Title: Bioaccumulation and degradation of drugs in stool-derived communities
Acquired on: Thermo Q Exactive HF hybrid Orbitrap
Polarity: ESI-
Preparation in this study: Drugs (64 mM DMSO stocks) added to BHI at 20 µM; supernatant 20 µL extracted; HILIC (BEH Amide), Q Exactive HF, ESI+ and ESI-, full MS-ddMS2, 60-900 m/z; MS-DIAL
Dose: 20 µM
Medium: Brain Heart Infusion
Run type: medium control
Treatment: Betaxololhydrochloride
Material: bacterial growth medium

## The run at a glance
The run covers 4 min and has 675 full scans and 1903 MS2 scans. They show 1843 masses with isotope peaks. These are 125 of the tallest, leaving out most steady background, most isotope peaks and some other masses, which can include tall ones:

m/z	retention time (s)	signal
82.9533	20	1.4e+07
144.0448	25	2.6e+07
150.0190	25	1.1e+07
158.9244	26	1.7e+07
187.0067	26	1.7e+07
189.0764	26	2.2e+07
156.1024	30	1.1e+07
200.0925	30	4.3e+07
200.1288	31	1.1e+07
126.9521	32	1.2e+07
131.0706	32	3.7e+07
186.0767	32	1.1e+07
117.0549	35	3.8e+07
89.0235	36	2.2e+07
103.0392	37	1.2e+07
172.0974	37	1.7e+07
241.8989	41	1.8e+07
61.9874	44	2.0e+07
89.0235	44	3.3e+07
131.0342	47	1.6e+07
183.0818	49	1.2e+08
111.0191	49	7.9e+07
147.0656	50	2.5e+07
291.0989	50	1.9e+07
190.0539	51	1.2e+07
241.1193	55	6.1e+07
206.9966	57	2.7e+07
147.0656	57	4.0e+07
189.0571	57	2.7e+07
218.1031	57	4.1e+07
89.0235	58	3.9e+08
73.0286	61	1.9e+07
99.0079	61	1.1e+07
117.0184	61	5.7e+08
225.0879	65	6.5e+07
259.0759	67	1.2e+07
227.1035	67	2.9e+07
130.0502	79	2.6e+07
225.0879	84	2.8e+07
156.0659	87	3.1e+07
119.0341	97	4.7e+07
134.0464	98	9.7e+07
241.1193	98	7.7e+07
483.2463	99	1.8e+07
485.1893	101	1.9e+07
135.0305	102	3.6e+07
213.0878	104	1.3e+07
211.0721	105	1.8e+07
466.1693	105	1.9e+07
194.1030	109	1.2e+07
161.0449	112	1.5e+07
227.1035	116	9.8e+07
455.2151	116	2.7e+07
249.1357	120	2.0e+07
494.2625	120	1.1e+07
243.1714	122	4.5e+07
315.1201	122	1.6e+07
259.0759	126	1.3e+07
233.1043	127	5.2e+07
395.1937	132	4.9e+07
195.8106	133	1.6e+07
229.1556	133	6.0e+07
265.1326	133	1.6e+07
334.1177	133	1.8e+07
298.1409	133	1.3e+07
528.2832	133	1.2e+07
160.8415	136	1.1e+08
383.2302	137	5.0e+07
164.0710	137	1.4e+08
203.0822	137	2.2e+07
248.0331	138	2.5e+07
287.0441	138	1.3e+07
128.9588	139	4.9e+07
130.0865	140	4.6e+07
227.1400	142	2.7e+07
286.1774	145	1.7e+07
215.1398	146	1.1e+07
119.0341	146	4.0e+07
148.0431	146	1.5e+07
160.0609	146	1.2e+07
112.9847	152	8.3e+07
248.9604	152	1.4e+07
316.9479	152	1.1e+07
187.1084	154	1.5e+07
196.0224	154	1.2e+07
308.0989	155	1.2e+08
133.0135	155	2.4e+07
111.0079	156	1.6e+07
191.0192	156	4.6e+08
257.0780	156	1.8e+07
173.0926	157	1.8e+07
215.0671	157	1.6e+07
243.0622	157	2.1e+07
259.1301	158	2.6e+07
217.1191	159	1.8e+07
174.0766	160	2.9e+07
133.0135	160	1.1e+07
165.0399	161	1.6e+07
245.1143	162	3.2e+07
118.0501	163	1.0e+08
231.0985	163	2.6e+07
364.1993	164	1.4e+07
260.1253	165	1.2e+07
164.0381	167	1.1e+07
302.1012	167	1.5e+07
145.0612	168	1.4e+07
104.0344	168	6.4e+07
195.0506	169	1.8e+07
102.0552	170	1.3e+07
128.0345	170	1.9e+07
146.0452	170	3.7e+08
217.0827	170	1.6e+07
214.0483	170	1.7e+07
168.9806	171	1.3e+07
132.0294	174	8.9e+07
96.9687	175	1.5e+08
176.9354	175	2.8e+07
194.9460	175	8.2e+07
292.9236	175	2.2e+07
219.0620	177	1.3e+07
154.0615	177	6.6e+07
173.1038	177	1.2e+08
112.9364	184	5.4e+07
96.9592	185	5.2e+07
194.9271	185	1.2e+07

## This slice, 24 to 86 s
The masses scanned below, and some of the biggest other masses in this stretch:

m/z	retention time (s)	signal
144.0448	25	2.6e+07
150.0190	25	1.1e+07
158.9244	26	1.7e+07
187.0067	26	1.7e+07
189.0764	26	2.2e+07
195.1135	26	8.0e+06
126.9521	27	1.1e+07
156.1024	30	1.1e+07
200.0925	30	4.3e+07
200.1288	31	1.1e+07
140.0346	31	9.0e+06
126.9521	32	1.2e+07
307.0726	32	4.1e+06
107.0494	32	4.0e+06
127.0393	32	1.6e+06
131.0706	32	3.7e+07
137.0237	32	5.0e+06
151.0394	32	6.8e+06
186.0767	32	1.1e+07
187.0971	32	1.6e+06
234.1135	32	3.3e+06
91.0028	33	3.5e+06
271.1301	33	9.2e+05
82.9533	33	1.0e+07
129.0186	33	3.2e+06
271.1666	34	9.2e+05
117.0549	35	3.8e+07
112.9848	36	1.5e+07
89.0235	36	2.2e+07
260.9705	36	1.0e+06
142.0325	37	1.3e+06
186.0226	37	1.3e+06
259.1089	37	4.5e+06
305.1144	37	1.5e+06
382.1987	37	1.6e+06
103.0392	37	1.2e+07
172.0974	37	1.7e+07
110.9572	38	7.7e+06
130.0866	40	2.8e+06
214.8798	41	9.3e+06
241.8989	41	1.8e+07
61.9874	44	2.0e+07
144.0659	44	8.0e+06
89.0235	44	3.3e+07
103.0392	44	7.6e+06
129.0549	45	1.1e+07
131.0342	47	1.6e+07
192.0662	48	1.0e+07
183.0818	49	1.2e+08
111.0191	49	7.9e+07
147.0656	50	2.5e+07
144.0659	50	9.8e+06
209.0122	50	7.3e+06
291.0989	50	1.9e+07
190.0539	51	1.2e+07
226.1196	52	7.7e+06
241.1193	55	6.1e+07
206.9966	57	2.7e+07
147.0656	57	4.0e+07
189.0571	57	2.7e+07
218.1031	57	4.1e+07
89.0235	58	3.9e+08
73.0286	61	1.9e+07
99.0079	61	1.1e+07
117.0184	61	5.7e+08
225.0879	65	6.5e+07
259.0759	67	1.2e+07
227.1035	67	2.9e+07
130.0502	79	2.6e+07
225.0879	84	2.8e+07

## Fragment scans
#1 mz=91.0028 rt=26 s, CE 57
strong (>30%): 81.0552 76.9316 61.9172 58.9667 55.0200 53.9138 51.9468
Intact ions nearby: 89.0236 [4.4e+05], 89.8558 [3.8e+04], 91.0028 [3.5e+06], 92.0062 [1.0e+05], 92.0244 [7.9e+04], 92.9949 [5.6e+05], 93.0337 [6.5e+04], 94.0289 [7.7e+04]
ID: Likely inorganic or metal-containing ion. (p = 0.65)

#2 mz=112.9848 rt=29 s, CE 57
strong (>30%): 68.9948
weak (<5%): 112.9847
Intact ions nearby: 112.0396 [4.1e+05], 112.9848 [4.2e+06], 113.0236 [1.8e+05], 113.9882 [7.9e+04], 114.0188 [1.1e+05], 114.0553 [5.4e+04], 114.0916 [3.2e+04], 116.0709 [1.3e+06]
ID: [M-H]- of C2HF3O2, probably Trifluoroacetic acid, O=C(O)C(F)(F)F. This scan alone may not settle the call. (p = 0.77).
Peak formulas, by exact mass: 112.9847: C2F3O2- precursor; 68.9948: CF3-
Ranked candidates for C2HF3O2 [M-H]-: 0.77 Trifluoroacetic acid, O=C(O)C(F)(F)F; 0.23 none of these

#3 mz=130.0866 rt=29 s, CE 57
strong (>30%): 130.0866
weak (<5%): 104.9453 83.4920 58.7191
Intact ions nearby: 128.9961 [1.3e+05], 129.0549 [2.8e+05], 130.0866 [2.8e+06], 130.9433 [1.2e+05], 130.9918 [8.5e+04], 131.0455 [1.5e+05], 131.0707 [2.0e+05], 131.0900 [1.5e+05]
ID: Tentative composition C6H12NO2-. This scan alone may not settle the call.

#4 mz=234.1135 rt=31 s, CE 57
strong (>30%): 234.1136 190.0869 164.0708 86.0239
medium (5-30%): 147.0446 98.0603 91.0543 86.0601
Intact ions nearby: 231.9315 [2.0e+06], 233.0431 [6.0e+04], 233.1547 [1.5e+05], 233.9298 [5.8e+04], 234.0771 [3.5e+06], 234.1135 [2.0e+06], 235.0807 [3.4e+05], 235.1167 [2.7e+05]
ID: [M-H]- of C13H17NO3, probably Phe-C4:0, CCCC(=O)NC(Cc1ccccc1)C(=O)O. (p = 0.75) Class: Carboxylic acids and derivatives. The spectrum may be mixed.
Peak formulas, by exact mass: 234.1136: C13H16NO3- precursor; 190.0869: C11H12NO2-; 164.0708: C9H10NO2- (*NC(Cc1ccccc1)C(=O)O); 147.0446: C9H7O2- (*C(Cc1ccccc1)C(=O)O); 98.0603: C5H8NO-; 91.0543: C7H7- (*Cc1ccccc1); 86.0601: C4H8NO- (*NC(=O)CCC); 86.0239: C3H4NO2-
Ranked candidates for C13H17NO3 [M-H]-: 0.75 Phe-C4:0, CCCC(=O)NC(Cc1ccccc1)C(=O)O; 0.10 2-(2-methylpropanoylamino)-3-phenylpropanoic acid, CC(C)C(=O)NC(Cc1ccccc1)C(=O)O; 0.15 none of these

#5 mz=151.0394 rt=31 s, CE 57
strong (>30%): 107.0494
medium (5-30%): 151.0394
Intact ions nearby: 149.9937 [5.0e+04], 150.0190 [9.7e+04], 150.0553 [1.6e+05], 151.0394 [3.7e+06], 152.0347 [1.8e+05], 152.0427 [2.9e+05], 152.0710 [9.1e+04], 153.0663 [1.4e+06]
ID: C8H7O3-; most likely C8H8O3 as [M-H]-. No structure assigned. (p = 0.87).
Peak formulas, by exact mass: 151.0394: C8H7O3- precursor; 107.0494: C7H7O-
Ranked candidates for C8H8O3 [M-H]-: 0.28 2-Hydroxyphenylacetic acid, O=C(O)Cc1ccccc1O; 0.08 4-hydroxy-3-methylbenzoic acid, Cc1cc(C(=O)O)ccc1O; 0.07 3-Methylsalicylic acid, Cc1cccc(C(=O)O)c1O; 0.06 6-Methylsalicylic acid, Cc1cccc(O)c1C(=O)O; 0.04 5-Methylsalicylic acid, Cc1ccc(O)c(C(=O)O)c1; 0.47 none of these

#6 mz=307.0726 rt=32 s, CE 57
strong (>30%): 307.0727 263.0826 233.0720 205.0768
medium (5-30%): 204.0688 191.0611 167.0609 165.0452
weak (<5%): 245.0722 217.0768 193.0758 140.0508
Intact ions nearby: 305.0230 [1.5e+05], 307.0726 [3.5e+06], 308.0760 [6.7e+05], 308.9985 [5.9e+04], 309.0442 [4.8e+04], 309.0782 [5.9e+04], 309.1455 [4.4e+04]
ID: [M-H]- of C17H12N2O4, probably Flazin, O=C(O)c1cc2c([nH]c3ccccc32)c(-c2ccc(CO)o2)n1. (p = 0.75).
Peak formulas, by exact mass: 307.0727: C17H11N2O4- precursor; 263.0826: C16H11N2O2-; 233.0720: C15H9N2O-; 205.0768: C14H9N2-; 191.0611: C13H7N2-; 167.0609: C11H7N2-; 140.0508: C10H6N-
Ranked candidates for C17H12N2O4 [M-H]-: 0.75 Flazin, O=C(O)c1cc2c([nH]c3ccccc32)c(-c2ccc(CO)o2)n1; 0.25 none of these

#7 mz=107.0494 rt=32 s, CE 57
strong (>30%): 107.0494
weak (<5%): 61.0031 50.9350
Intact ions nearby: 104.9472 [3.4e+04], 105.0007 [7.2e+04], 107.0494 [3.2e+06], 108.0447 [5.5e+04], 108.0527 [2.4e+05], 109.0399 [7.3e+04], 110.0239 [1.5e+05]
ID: Elutes with scan 5, whose fragments include this mass, so it may be a piece formed before the scan. From this scan alone: Tentative composition C7H7O-. May be an in-source fragment.

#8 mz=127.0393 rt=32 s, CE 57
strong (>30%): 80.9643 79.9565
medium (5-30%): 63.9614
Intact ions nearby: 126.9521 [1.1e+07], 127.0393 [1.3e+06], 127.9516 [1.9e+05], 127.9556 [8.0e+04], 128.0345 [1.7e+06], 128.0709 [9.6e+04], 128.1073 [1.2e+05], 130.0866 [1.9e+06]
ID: Likely inorganic or metal-containing ion. (p = 0.80) The spectrum may be mixed.

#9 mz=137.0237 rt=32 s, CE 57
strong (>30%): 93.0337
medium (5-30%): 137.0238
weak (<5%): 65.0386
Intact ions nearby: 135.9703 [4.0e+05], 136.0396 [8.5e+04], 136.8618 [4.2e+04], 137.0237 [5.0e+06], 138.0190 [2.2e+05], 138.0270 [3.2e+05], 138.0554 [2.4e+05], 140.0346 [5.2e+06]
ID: [M-H]- of C7H6O3; best candidate, uncertain: Salicylic acid, O=C(O)c1ccccc1O. (p = 0.54).
Peak formulas, by exact mass: 137.0238: C7H5O3- precursor; 93.0337: C6H5O-
Ranked candidates for C7H6O3 [M-H]-: 0.54 Salicylic acid, O=C(O)c1ccccc1O; 0.13 4-Hydroxybenzoic acid, O=C(O)c1ccc(O)cc1; 0.04 5-oxocyclohexa-1,3-diene-1-carboxylic acid, O=C1C=CC=C(C(=O)O)C1; 0.29 none of these

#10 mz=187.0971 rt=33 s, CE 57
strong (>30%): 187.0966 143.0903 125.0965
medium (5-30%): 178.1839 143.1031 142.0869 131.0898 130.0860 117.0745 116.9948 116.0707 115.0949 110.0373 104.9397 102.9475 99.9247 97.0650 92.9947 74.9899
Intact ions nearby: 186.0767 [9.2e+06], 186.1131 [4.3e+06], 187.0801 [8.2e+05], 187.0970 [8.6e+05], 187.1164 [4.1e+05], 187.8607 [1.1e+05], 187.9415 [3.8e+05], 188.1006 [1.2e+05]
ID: Composition C9H15O4-; not identified further. Much of the strong signal is not assigned to this ion. The spectrum may be mixed.

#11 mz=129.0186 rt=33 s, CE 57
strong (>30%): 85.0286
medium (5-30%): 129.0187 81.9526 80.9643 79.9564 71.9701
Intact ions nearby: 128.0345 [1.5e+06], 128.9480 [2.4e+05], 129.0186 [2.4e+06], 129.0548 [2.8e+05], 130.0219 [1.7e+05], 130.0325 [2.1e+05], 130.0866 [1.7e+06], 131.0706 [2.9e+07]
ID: C5H5O4-; most likely C5H6O4 as [M-H]-. No structure assigned. (p = 0.81).
Peak formulas, by exact mass: 129.0187: C5H5O4- precursor; 85.0286: C4H5O2-
Ranked candidates for C5H6O4 [M-H]-: 0.11 Citraconic acid, CC(=CC(=O)O)C(=O)O; 0.07 Itaconic acid, C=C(CC(=O)O)C(=O)O; 0.05 2-(4-oxooxetan-2-yl)acetic acid, O=C(O)CC1CC(=O)O1; 0.03 3-acetyloxirane-2-carboxylic acid, CC(=O)C1OC1C(=O)O; 0.74 none of these

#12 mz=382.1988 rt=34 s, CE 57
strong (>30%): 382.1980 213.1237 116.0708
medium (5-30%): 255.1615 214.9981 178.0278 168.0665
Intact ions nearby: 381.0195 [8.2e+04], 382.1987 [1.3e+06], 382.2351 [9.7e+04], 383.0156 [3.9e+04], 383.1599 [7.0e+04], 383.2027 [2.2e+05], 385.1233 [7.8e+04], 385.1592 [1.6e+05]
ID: C18H28N3O6-; most likely C18H29N3O6 as [M-H]-. No structure assigned. This scan alone may not settle the call. (p = 0.92).
Peak formulas, by exact mass: 382.1980: C18H28N3O6- precursor; 213.1237: C10H17N2O3-; 168.0665: C8H10NO3-; 116.0708: C5H10NO2-

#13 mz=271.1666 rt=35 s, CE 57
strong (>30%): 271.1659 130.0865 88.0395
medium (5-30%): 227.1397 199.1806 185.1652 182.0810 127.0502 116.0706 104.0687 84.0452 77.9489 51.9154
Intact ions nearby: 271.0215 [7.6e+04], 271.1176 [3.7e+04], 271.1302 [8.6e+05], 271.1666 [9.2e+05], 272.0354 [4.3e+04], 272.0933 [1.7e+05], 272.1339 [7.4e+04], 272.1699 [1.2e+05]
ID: Tentative composition C13H23N2O4-. (p = 0.83) The spectrum may be mixed.
Peak formulas, by exact mass: 271.1659: C13H23N2O4- precursor; 227.1397: C11H19N2O3-; 199.1806: C11H23N2O-; 185.1652: C10H21N2O-; 182.0810: C9H12NO3-; 130.0865: C6H12NO2-; 127.0502: C5H7N2O2-; 116.0706: C5H10NO2-; 88.0395: C3H6NO2-; 84.0452: C4H6NO-
Ranked candidates for C13H24N2O4 [M-H]-: 0.07 CC(=O)NC(C(=O)NC(CC(C)C)C(=O)O)C(C)C; 0.05 CC(=O)NC(CC(C)C)C(=O)NC(C(=O)O)C(C)C; 0.88 none of these

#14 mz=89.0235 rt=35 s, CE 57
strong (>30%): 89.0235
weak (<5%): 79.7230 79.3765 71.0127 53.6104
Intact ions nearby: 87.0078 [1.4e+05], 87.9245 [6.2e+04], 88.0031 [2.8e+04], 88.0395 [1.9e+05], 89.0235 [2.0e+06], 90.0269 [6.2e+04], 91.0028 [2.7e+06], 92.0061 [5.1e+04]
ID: Composition C3H5O3-; not identified further. This scan alone may not settle the call.

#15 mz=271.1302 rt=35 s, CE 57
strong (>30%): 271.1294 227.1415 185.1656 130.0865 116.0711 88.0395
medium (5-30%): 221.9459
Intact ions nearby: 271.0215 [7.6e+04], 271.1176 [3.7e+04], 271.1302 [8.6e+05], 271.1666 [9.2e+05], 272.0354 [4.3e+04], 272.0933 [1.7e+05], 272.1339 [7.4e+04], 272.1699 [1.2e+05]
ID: Formula candidates: C12H19N2O5-, score 0.16. The spectrum may be mixed.

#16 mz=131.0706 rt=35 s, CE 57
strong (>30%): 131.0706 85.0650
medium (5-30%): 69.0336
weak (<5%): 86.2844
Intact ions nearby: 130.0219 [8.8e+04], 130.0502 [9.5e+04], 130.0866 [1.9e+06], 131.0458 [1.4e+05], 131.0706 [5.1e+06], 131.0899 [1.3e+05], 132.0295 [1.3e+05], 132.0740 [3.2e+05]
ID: Composition C6H11O3-; not identified further. (p = 1.00).
Peak formulas, by exact mass: 131.0706: C6H11O3- precursor; 85.0650: C5H9O-; 69.0336: C4H5O-

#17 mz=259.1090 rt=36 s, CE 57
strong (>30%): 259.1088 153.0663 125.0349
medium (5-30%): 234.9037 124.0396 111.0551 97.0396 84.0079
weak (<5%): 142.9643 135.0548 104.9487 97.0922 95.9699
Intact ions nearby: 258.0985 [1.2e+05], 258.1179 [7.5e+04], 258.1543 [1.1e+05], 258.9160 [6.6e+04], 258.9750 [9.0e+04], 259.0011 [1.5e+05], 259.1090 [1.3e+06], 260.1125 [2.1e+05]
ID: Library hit: cyclo(tyrosyl-prolyl); C14H16N2O3; [M-H]-; c1cc(CC2N=C(O)C3CCCN3C2=O)ccc1O. Regioisomers cannot be ruled out by MS2.
Peak formulas, by exact mass: 259.1088: C14H15N2O3- precursor; 153.0663: C7H9N2O2- (*C1N=C(O)C2CCCN2C1=O); 135.0548: C7H7N2O-; 125.0349: C5H5N2O2-; 124.0396: C6H6NO2-; 97.0396: C4H5N2O-; 84.0079: C3H2NO2-

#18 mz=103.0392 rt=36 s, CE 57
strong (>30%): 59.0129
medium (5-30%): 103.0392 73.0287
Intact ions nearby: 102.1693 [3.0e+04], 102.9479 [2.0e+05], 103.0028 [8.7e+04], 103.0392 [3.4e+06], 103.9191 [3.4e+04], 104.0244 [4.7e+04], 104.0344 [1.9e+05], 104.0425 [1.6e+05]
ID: Tentative composition C4H7O3-. (p = 0.85).
Peak formulas, by exact mass: 103.0392: C4H7O3- precursor; 73.0287: C3H5O2-; 59.0129: C2H3O2-

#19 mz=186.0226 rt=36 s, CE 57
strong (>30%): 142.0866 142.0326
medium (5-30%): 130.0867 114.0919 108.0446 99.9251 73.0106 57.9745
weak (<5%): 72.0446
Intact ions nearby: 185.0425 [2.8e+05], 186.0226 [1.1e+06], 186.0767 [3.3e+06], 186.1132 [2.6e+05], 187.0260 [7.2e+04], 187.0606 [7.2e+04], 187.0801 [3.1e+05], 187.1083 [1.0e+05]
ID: Tentative composition C7H8NO3S-. Much of the strong signal is not assigned to this ion. The spectrum may be mixed.

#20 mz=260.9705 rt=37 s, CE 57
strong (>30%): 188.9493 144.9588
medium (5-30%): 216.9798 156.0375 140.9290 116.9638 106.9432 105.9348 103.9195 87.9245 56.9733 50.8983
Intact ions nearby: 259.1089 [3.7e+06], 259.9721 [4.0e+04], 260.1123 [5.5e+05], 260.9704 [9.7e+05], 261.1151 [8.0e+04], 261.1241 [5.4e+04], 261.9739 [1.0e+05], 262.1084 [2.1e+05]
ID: Likely inorganic or metal-containing ion. (p = 0.80)

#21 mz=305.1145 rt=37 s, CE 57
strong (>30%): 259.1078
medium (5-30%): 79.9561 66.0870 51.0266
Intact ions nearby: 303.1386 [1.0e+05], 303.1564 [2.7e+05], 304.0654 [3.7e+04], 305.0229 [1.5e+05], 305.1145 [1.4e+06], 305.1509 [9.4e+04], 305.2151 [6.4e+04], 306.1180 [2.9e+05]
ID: Comes out with scan 17, and the two masses fit one molecule, C14H16N2O3, as [M-H]- there and [M+HCOO]- here. So this ion is probably C15H17N2O5-.
Peak formulas, by exact mass: 259.1078: C14H15N2O3-

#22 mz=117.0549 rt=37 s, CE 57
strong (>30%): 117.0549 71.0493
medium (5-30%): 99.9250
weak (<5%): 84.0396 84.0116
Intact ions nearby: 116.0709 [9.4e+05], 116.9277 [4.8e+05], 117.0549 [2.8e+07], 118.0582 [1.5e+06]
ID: Composition C5H9O3-; not identified further. This scan alone may not settle the call. (p = 0.98).
Peak formulas, by exact mass: 117.0549: C5H9O3- precursor; 71.0493: C4H7O-

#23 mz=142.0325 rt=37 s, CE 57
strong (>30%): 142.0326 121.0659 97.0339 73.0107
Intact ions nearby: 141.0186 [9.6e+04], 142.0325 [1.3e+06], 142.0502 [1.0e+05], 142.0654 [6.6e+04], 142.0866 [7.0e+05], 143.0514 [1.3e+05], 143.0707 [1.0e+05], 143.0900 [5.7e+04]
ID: Tentative composition C6H8NOS-. This scan alone may not settle the call. (p = 0.87).
Peak formulas, by exact mass: 142.0326: C6H8NOS- precursor; 73.0107: C3H5S-

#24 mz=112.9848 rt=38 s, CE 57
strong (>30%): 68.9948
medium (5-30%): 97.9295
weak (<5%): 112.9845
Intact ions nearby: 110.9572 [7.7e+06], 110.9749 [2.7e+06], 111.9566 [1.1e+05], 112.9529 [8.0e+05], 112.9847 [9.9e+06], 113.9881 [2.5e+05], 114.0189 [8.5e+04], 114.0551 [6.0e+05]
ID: [M-H]- of C2HF3O2, probably Trifluoroacetic acid, O=C(O)C(F)(F)F. (p = 0.82).
Peak formulas, by exact mass: 112.9845: C2F3O2- precursor; 68.9948: CF3-
Ranked candidates for C2HF3O2 [M-H]-: 0.82 Trifluoroacetic acid, O=C(O)C(F)(F)F; 0.18 none of these

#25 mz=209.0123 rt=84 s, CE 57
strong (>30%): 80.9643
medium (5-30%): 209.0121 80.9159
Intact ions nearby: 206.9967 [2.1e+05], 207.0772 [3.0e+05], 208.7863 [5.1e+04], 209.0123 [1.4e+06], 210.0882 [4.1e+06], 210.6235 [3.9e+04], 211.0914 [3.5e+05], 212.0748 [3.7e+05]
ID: Composition C6H9O6S-; not identified further. (p = 0.98).
Peak formulas, by exact mass: 209.0121: C6H9O6S- precursor; 80.9643: HO3S-

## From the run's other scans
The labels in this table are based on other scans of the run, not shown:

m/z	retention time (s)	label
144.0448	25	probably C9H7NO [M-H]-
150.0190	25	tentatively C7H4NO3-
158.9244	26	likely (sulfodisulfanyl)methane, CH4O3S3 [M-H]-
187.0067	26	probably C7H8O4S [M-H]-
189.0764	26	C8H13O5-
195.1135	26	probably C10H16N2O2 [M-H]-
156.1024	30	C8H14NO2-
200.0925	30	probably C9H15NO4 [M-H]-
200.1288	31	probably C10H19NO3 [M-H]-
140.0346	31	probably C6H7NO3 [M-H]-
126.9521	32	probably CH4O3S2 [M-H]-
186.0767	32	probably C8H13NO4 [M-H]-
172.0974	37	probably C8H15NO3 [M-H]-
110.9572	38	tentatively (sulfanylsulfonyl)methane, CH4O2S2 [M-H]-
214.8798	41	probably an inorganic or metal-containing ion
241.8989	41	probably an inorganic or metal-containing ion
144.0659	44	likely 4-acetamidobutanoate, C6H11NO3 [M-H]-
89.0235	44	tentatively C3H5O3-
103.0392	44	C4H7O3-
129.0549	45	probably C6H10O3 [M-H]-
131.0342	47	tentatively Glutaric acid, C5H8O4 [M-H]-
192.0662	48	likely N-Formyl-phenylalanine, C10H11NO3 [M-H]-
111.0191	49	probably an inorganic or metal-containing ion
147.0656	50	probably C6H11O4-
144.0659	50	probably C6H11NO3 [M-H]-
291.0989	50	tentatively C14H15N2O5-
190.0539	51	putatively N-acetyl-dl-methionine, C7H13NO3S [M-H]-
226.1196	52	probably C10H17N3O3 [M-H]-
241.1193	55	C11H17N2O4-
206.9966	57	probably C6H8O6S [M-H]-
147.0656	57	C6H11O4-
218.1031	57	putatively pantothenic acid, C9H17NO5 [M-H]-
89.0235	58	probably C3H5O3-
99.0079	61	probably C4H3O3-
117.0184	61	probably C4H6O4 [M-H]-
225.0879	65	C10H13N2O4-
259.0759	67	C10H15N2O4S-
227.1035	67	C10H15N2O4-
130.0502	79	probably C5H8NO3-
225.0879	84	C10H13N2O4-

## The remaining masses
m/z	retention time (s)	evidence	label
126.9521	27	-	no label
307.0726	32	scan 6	likely Flazin, C17H12N2O4 [M-H]-
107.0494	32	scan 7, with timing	C7H7O-, probably an in-source fragment of the molecule that gives 151.0394 (C8H8O3)
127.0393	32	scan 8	probably an inorganic or metal-containing ion
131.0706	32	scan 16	C6H11O3-
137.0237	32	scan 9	tentatively Salicylic acid, C7H6O3 [M-H]-
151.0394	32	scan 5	probably C8H8O3 [M-H]-
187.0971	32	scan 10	probably C9H15O4- (the spectrum may be mixed)
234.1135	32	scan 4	likely Phe-C4:0, C13H17NO3 [M-H]- (the spectrum may be mixed)
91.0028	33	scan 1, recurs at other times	probably an inorganic or metal-containing ion (perhaps background, or a peak's tail)
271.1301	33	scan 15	no label
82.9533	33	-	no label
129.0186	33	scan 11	probably C5H6O4 [M-H]-
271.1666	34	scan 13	tentatively C13H23N2O4- (the spectrum may be mixed)
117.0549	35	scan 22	probably C5H9O3-
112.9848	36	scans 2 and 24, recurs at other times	likely Trifluoroacetic acid, C2HF3O2 [M-H]-, usually a lab contaminant (perhaps background, or a peak's tail)
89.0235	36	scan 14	probably C3H5O3-
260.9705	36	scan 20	probably an inorganic or metal-containing ion
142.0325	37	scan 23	tentatively C6H8NOS-
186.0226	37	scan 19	tentatively C7H8NO3S- (the spectrum may be mixed)
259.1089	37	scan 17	putatively cyclo(tyrosyl-prolyl), C14H16N2O3 [M-H]-
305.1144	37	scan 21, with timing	probably [M+HCOO]- of the molecule that gives 259.1089 (putatively cyclo(tyrosyl-prolyl))
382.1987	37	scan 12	probably C18H29N3O6 [M-H]-
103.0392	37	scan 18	tentatively C4H7O3-
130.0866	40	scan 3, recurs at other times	tentatively C6H12NO2- (perhaps background, or a peak's tail)
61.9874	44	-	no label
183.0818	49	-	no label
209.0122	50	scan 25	C6H9O6S-
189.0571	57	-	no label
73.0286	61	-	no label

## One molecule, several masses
- At 32 s, 2 masses probably come from one molecule, C8H8O3: 151.0394 [M-H]- and 107.0494 fragment.
- At 37 s, 2 masses probably come from one molecule, putatively cyclo(tyrosyl-prolyl) (C14H16N2O3): 259.1089 [M-H]- and 305.1144 [M+HCOO]-.